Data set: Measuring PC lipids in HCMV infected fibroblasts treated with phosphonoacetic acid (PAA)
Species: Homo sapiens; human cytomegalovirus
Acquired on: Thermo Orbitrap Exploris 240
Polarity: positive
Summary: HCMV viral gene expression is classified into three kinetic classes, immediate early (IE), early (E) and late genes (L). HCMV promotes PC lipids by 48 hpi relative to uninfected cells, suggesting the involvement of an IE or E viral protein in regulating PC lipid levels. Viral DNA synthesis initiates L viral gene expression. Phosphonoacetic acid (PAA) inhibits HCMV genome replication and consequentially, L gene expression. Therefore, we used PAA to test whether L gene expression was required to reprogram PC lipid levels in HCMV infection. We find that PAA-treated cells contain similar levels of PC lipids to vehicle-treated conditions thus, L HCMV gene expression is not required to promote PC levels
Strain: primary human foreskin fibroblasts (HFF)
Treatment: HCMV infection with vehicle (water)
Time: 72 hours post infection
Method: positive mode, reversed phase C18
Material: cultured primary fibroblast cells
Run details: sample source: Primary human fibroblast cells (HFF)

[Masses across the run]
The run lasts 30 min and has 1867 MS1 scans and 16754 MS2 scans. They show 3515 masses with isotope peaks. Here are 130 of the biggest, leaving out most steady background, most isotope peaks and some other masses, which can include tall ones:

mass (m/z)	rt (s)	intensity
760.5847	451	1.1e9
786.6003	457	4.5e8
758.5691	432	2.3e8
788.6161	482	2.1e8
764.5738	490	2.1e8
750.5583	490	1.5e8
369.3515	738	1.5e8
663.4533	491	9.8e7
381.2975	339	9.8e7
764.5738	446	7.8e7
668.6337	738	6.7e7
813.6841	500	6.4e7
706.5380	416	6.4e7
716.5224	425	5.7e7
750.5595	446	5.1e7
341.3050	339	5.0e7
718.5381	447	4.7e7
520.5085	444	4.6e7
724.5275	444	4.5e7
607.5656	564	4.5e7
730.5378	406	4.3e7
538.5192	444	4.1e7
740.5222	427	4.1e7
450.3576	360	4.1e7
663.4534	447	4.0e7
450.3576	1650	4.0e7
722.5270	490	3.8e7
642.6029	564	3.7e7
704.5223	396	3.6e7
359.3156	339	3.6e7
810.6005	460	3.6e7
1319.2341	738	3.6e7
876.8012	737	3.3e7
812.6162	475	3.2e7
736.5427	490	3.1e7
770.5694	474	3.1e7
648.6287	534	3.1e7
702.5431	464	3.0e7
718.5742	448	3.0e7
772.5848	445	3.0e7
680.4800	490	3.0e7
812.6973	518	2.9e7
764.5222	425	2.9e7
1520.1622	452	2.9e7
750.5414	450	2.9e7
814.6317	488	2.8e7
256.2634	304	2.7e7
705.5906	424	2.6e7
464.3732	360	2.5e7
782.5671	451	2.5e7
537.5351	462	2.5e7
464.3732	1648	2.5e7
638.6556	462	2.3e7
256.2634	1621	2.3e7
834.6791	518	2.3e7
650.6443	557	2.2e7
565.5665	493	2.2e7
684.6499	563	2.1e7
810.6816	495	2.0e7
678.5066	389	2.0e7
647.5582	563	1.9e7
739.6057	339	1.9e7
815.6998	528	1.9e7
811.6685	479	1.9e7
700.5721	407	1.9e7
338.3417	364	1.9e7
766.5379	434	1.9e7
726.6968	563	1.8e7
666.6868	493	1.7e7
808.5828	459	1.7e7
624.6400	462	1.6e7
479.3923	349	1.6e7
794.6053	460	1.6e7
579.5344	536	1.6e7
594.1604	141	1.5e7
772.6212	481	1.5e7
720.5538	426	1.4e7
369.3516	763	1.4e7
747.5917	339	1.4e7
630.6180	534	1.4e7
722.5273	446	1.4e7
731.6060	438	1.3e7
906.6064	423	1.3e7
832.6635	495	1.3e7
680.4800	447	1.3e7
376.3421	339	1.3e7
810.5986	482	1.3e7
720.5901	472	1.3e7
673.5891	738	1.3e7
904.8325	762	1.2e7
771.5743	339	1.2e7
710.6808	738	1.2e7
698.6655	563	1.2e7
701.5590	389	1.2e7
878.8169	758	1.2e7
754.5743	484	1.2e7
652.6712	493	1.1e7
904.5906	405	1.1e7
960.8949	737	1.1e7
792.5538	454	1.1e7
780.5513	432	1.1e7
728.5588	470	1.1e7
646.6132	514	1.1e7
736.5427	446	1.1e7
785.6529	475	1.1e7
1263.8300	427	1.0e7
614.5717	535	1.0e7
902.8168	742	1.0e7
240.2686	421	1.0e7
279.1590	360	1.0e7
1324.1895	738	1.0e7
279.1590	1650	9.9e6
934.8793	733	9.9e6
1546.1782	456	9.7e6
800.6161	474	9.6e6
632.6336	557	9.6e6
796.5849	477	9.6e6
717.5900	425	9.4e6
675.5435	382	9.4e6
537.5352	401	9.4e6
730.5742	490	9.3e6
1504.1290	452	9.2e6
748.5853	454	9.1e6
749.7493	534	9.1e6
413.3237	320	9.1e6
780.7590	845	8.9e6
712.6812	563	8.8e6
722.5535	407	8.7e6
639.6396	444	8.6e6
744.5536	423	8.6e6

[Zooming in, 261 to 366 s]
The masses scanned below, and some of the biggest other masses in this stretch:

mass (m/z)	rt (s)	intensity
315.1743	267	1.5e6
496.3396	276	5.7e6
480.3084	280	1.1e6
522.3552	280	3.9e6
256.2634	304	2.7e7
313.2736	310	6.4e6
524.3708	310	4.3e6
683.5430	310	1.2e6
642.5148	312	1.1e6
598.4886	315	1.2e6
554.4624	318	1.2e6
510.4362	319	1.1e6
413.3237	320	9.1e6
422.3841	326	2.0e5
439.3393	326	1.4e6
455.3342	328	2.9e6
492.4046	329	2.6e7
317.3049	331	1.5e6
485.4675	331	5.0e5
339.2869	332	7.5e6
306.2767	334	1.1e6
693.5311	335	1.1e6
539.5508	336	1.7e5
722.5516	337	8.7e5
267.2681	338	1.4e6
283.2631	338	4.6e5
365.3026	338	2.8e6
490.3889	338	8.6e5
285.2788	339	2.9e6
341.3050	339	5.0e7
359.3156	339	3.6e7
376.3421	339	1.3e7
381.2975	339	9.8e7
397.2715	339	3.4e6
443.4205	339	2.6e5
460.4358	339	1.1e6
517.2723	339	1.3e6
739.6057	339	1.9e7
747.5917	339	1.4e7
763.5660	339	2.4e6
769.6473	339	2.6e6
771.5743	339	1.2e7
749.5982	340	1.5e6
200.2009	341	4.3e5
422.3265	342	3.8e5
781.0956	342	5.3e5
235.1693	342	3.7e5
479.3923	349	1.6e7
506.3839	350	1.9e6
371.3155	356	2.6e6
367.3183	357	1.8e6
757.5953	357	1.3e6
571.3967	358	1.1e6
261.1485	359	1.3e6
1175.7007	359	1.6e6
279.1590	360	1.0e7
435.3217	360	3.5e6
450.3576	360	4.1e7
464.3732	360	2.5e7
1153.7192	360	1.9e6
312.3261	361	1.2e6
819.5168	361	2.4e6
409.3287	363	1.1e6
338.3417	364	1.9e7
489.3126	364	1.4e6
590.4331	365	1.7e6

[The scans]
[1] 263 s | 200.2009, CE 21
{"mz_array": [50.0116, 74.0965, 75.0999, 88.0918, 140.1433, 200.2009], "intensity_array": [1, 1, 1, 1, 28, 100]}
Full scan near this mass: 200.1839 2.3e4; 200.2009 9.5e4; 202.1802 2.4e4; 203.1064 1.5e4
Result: Likely formula C12H25NO ([M+H]+, ion C12H26NO+).
Annotated peaks: 200.2009 = precursor | 140.1433 = C9H18N+ (C3H8O lost) | 74.0965 = C4H12N+

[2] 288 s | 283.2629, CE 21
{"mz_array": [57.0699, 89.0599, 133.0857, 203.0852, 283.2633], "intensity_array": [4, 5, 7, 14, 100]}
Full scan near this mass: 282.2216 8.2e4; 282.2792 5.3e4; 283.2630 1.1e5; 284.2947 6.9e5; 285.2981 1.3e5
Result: The ion is C18H35O2+. A better scan would help confirm this.

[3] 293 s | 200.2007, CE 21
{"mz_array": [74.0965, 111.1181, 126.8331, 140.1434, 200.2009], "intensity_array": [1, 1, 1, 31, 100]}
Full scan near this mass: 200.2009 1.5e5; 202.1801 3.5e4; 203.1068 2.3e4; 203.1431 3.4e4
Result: Likely formula C12H25NO ([M+H]+, ion C12H26NO+).
Annotated peaks: 200.2009 = precursor | 140.1434 = C9H18N+ (C3H8O lost)

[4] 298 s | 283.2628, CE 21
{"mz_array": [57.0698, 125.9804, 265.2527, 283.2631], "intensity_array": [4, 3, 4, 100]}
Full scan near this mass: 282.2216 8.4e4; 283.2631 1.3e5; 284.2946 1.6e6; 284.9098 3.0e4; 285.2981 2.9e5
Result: Likely formula C18H34O2 ([M+H]+, ion C18H35O2+).
Annotated peaks: 283.2631 = precursor | 265.2527 = C18H33O+ (H2O lost) | 57.0698 = C4H9+

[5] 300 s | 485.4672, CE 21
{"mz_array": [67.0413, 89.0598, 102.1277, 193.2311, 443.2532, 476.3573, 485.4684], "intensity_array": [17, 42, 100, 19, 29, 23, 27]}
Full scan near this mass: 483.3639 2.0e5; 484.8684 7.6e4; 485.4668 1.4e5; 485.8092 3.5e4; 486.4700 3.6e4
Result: Ion formula probably C29H61N2O3+. A better scan would help confirm this.
Annotated peaks: 485.4684 = precursor | 102.1277 = C6H16N+

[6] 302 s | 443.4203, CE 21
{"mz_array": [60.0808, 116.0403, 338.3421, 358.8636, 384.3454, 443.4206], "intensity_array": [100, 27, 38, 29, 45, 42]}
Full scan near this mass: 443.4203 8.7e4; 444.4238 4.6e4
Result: Ion formula probably C26H55N2O3+. A better scan would help confirm this.
Annotated peaks: 443.4206 = precursor | 338.3421 = C22H44NO+ | 60.0808 = C3H10N+

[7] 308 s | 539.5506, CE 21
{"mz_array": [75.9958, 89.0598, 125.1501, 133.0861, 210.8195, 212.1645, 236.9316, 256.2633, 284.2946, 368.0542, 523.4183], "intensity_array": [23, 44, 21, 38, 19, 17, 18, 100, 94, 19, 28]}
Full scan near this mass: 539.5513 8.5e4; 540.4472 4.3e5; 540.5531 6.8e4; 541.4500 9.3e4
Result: Ion formula probably C34H71N2O2+. A better scan would help confirm this.
Annotated peaks: 284.2946 = C18H38NO+ | 256.2633 = C16H34NO+ | 212.1645 = C12H22NO2+

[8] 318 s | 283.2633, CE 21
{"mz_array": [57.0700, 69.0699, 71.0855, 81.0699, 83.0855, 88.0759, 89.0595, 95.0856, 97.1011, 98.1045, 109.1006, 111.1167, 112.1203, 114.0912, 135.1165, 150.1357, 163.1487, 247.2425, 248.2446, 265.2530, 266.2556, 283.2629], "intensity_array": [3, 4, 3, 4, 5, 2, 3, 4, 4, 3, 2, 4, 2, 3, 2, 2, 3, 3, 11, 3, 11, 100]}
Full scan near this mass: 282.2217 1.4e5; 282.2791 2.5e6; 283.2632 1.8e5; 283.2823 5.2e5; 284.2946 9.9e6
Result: Likely formula C18H34O2 ([M+H]+, ion C18H35O2+). Likely class: Fatty Acyls. The spectrum may be mixed.
Annotated peaks: 283.2629 = precursor | 265.2530 = C18H33O+ (H2O lost) | 247.2425 = C18H31+ (2 H2O lost) | 135.1165 = C10H15+ | 111.1167 = C8H15+ | 109.1006 = C8H13+ | 97.1011 = C7H13+ | 95.0856 = C7H11+ | 83.0855 = C6H11+ | 81.0699 = C6H9+ | 71.0855 = C5H11+ | 69.0699 = C5H9+ | 57.0700 = C4H9+

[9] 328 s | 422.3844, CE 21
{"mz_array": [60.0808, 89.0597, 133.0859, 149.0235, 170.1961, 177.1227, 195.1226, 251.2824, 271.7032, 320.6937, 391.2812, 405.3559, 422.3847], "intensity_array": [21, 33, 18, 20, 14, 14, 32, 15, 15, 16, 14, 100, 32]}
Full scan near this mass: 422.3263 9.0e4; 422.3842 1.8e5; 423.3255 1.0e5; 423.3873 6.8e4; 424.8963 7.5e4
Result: Ion formula probably C23H52NO5+.

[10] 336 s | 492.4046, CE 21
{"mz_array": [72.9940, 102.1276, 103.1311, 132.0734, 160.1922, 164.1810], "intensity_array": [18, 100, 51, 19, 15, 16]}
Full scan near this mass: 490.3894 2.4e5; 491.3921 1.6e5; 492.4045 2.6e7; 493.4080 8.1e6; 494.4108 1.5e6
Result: Ion formula probably C30H54NO4+. A better scan would help confirm this. Some main peaks are unassigned, so the spectrum may be mixed.

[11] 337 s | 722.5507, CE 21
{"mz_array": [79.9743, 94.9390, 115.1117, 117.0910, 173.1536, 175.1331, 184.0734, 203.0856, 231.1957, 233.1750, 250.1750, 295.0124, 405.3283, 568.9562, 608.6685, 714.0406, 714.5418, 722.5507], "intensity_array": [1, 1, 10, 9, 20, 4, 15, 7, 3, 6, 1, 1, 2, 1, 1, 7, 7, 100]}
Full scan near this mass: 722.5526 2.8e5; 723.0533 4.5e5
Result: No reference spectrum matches. No formula scored well. The spectrum may be mixed.

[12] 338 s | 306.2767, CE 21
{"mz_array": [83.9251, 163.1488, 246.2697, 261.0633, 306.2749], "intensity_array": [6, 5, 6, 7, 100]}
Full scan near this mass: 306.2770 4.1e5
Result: The ion is C18H37NNaO+. Another ion of the same compound would help confirm this.

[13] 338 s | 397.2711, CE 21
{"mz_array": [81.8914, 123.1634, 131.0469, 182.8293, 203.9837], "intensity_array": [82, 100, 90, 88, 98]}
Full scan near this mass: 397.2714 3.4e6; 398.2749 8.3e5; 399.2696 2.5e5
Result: The ion is C21H42KO4+. Another ion of the same compound would help confirm this. Some main peaks are unassigned, so the spectrum may be mixed.

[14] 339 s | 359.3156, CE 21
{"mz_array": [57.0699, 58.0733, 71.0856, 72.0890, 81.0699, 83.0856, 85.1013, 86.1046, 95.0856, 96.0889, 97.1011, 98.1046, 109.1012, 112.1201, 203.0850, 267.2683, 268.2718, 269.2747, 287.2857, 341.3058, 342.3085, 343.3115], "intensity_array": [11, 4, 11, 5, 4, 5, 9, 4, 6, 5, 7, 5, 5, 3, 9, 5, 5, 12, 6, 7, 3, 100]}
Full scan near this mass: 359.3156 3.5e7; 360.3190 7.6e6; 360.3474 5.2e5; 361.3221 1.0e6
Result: Comes out with scan 13, and together they fit one molecule, C21H42O4, as [M+K]+ there and [M+H]+ here. That would make the ion C21H43O4+.

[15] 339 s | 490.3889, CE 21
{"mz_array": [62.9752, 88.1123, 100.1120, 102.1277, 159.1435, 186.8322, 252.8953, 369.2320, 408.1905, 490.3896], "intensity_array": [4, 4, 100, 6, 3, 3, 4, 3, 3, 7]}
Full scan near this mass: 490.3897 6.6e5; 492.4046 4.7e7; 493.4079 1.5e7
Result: Ion formula probably C30H52NO4+. Likely class: Steroids and steroid derivatives.
Annotated peaks: 490.3896 = precursor | 102.1277 = C6H16N+ | 100.1120 = C6H14N+

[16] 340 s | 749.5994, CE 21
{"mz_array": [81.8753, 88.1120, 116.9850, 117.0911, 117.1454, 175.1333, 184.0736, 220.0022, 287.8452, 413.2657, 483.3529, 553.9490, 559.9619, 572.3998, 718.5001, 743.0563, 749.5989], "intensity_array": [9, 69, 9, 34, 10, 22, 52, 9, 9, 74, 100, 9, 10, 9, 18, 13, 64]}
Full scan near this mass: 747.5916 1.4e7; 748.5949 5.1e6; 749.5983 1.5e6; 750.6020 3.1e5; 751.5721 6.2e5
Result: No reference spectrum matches. No formula scored well.

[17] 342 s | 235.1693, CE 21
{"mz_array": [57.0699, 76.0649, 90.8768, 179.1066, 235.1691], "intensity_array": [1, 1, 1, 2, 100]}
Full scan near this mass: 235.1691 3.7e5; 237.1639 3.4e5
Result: Likely formula C15H22O2 ([M+H]+, ion C15H23O2+).
Annotated peaks: 235.1691 = precursor | 179.1066 = C11H15O2+ (C4H8 lost) | 57.0699 = C4H9+
Ranked candidates for C15H22O2 [M+H]+: 3,5-Di-tert-butylsalicylaldehyde, CC(C)(C)c1cc(C=O)c(O)c(C(C)(C)C)c1 (26%) | 3,5-Ditert-butyl-4-hydroxybenzaldehyde, CC(C)(C)c1cc(C=O)cc(C(C)(C)C)c1O (13%) | other (61%)

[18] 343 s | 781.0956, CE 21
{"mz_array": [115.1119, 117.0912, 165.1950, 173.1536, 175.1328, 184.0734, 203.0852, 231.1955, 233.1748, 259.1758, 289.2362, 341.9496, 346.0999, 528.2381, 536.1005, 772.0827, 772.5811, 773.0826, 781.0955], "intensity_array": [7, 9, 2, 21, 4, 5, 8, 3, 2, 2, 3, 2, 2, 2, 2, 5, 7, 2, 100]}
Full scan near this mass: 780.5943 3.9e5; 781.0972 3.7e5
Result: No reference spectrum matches. No formula scored well. The spectrum may be mixed.

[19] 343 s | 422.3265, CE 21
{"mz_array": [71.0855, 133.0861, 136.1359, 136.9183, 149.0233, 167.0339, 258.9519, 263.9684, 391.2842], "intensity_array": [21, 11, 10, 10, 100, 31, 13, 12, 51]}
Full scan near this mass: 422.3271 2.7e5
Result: Likely formula C25H40O4 ([M+NH4]+, ion C25H44NO4+). Likely class: Benzene and substituted derivatives.
Annotated peaks: 391.2842 = C24H39O4+ (CH5N lost) | 167.0339 = C8H7O4+ | 149.0233 = C8H5O3+ | 71.0855 = C5H11+

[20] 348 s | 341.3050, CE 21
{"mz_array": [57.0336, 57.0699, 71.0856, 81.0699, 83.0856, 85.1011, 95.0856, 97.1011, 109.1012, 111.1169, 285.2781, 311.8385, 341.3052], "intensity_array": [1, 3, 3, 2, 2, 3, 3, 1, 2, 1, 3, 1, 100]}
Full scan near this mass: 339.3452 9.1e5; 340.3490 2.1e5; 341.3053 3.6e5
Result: The ion is C21H41O3+. Likely class: Glycerolipids.
Annotated peaks: 341.3052 = precursor | 285.2781 = C18H37O2+ (C3H4O lost) | 111.1169 = C8H15+ | 109.1012 = C8H13+ | 97.1011 = C7H13+ | 95.0856 = C7H11+ | 85.1011 = C6H13+ | 83.0856 = C6H11+ | 81.0699 = C6H9+ | 71.0856 = C5H11+ | 57.0699 = C4H9+ | 57.0336 = C3H5O+

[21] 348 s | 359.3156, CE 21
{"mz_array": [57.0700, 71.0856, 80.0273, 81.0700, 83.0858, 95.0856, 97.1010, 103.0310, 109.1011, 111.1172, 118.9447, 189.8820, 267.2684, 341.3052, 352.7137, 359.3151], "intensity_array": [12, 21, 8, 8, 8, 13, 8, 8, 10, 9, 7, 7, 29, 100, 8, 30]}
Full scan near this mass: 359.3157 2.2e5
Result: Comes out with scan 13, and together they fit one molecule, C21H42O4, as [M+K]+ there and [M+H]+ here. Probably MG 18:0, C21H42O4, as [M+H]+.
Annotated peaks: 359.3151 = precursor | 341.3052 = C21H41O3+ (H2O lost) | 267.2684 = C18H35O+ (C3H8O3 lost) | 111.1172 = C8H15+ | 109.1011 = C8H13+ | 97.1010 = C7H13+ | 95.0856 = C7H11+ | 83.0858 = C6H11+ | 81.0700 = C6H9+ | 71.0856 = C5H11+ | 57.0700 = C4H9+

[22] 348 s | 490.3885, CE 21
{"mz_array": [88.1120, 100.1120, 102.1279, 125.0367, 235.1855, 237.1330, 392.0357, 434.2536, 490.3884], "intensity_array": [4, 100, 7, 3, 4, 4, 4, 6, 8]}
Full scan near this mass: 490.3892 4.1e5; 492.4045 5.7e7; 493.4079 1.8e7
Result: Ion formula probably C30H52NO4+. Likely class: Steroids and steroid derivatives.
Annotated peaks: 490.3884 = precursor | 102.1279 = C6H16N+ | 100.1120 = C6H14N+
Ranked candidates for C30H51NO4 [M+H]+: CCCCCCNC(=O)CCC(C)C1CCC2C3C(O)CC4CC(O)CCC4(C)C3CC(=O)C12C (in silico) (13%) | CC(CCC(=O)NC1CCCCC1)C1CCC2C3C(O)CC4CC(O)CCC4(C)C3CC(O)C12C (10%) | other (77%)

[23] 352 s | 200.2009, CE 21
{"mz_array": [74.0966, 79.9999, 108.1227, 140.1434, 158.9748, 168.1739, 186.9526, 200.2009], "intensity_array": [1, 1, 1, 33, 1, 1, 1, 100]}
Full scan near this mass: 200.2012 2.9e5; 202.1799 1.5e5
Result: Likely formula C12H25NO ([M+H]+, ion C12H26NO+).
Annotated peaks: 200.2009 = precursor | 140.1434 = C9H18N+ (C3H8O lost)

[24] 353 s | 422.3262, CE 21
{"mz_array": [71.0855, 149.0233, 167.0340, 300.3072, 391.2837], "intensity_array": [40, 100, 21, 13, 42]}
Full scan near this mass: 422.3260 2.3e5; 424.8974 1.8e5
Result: Likely formula C25H40O4 ([M+NH4]+, ion C25H44NO4+). Likely class: Benzene and substituted derivatives.
Annotated peaks: 391.2837 = C24H39O4+ (CH5N lost) | 167.0340 = C8H7O4+ | 149.0233 = C8H5O3+ | 71.0855 = C5H11+

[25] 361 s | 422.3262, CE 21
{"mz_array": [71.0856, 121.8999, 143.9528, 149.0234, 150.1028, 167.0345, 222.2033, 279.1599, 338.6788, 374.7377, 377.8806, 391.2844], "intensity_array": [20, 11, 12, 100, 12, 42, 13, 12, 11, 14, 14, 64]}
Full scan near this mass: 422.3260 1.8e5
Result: Likely formula C25H40O4 ([M+NH4]+, ion C25H44NO4+). Likely class: Benzene and substituted derivatives.
Annotated peaks: 391.2844 = C24H39O4+ (CH5N lost) | 279.1599 = C16H23O4+ | 167.0345 = C8H7O4+ | 149.0234 = C8H5O3+ | 71.0856 = C5H11+

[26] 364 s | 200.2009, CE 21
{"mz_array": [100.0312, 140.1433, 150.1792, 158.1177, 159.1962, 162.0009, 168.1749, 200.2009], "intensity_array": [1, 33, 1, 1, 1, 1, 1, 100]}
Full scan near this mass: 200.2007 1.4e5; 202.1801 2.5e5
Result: Likely formula C12H25NO ([M+H]+, ion C12H26NO+).
Annotated peaks: 200.2009 = precursor | 140.1433 = C9H18N+ (C3H8O lost)

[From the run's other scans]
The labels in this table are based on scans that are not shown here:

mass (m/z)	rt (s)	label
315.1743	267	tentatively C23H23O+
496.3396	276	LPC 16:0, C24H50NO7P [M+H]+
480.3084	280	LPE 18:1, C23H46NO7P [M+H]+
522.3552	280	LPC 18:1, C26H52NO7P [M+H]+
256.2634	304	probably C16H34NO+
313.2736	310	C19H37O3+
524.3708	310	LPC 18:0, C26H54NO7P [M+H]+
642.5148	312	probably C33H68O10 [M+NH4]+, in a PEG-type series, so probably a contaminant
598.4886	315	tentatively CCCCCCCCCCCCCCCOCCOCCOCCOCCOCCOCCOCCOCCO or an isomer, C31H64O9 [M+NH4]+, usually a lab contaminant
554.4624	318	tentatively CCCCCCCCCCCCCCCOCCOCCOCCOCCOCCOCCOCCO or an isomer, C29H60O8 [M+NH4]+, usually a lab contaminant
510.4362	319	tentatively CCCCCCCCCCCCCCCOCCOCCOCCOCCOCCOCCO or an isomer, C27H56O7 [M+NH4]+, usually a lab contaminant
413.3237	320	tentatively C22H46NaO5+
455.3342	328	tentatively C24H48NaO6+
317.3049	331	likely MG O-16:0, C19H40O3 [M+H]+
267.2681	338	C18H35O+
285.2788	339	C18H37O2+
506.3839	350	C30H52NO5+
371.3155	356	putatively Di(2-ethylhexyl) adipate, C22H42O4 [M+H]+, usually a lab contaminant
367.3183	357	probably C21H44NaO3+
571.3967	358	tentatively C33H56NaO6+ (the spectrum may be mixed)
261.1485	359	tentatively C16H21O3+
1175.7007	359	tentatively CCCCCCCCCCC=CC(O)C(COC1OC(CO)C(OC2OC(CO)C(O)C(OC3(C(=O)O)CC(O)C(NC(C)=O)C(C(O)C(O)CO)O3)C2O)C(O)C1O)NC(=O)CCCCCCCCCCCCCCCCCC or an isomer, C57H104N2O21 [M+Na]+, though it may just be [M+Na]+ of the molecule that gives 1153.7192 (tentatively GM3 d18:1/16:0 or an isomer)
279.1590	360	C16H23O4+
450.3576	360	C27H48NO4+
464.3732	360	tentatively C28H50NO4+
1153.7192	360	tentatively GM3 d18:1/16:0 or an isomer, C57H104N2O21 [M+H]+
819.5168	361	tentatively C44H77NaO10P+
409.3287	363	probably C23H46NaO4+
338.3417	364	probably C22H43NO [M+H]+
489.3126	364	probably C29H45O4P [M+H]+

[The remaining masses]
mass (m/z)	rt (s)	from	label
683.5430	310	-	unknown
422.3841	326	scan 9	tentatively C23H52NO5+
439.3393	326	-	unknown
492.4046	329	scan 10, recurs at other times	tentatively C30H54NO4+ (the spectrum may be mixed) (perhaps background, or a peak's tail)
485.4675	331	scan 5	tentatively C29H61N2O3+
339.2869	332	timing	probably [M+Na]+ of the molecule that gives 317.3049 (likely MG O-16:0)
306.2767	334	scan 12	probably C18H37NNaO+
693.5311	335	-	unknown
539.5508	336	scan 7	tentatively C34H71N2O2+
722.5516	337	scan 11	unknown
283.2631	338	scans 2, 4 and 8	probably C18H34O2 [M+H]+
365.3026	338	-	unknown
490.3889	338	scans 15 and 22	tentatively C30H52NO4+
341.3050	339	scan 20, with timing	probably [M+H-H2O]+ of the molecule that gives 359.3156 (likely MG 18:0)
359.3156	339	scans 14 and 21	likely MG 18:0, C21H42O4 [M+H]+
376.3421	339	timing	probably [M+NH4]+ of the molecule that gives 359.3156 (likely MG 18:0)
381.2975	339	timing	probably [M+Na]+ of the molecule that gives 359.3156 (likely MG 18:0)
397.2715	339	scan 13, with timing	probably [M+K]+ of the molecule that gives 359.3156 (likely MG 18:0)
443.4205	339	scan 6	tentatively C26H55N2O3+
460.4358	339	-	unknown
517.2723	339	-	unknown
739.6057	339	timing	probably [2M+Na]+ of the molecule that gives 359.3156 (likely MG 18:0)
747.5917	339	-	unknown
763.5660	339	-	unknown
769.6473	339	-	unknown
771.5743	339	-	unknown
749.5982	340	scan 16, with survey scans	probably an isotope peak of 747.5917
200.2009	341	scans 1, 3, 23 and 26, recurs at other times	probably C12H25NO [M+H]+ (perhaps background, or a peak's tail)
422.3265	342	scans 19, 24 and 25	probably C25H40O4 [M+NH4]+
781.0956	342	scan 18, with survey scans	probably an isotope peak of 780.5938
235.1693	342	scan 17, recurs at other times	probably C15H22O2 [M+H]+ (perhaps background, or a peak's tail)
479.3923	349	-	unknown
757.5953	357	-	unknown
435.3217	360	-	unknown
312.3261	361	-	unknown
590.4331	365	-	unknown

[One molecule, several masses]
- At 331 s, 2 masses probably come from one molecule, likely MG O-16:0 (C19H40O3): 317.3049 [M+H]+ and 339.2869 [M+Na]+.
- At 339 s, 6 masses probably come from one molecule, likely MG 18:0 (C21H42O4): 359.3156 [M+H]+, 381.2975 [M+Na]+, 376.3421 [M+NH4]+, 397.2715 [M+K]+, 341.3050 [M+H-H2O]+ and 739.6057 [2M+Na]+.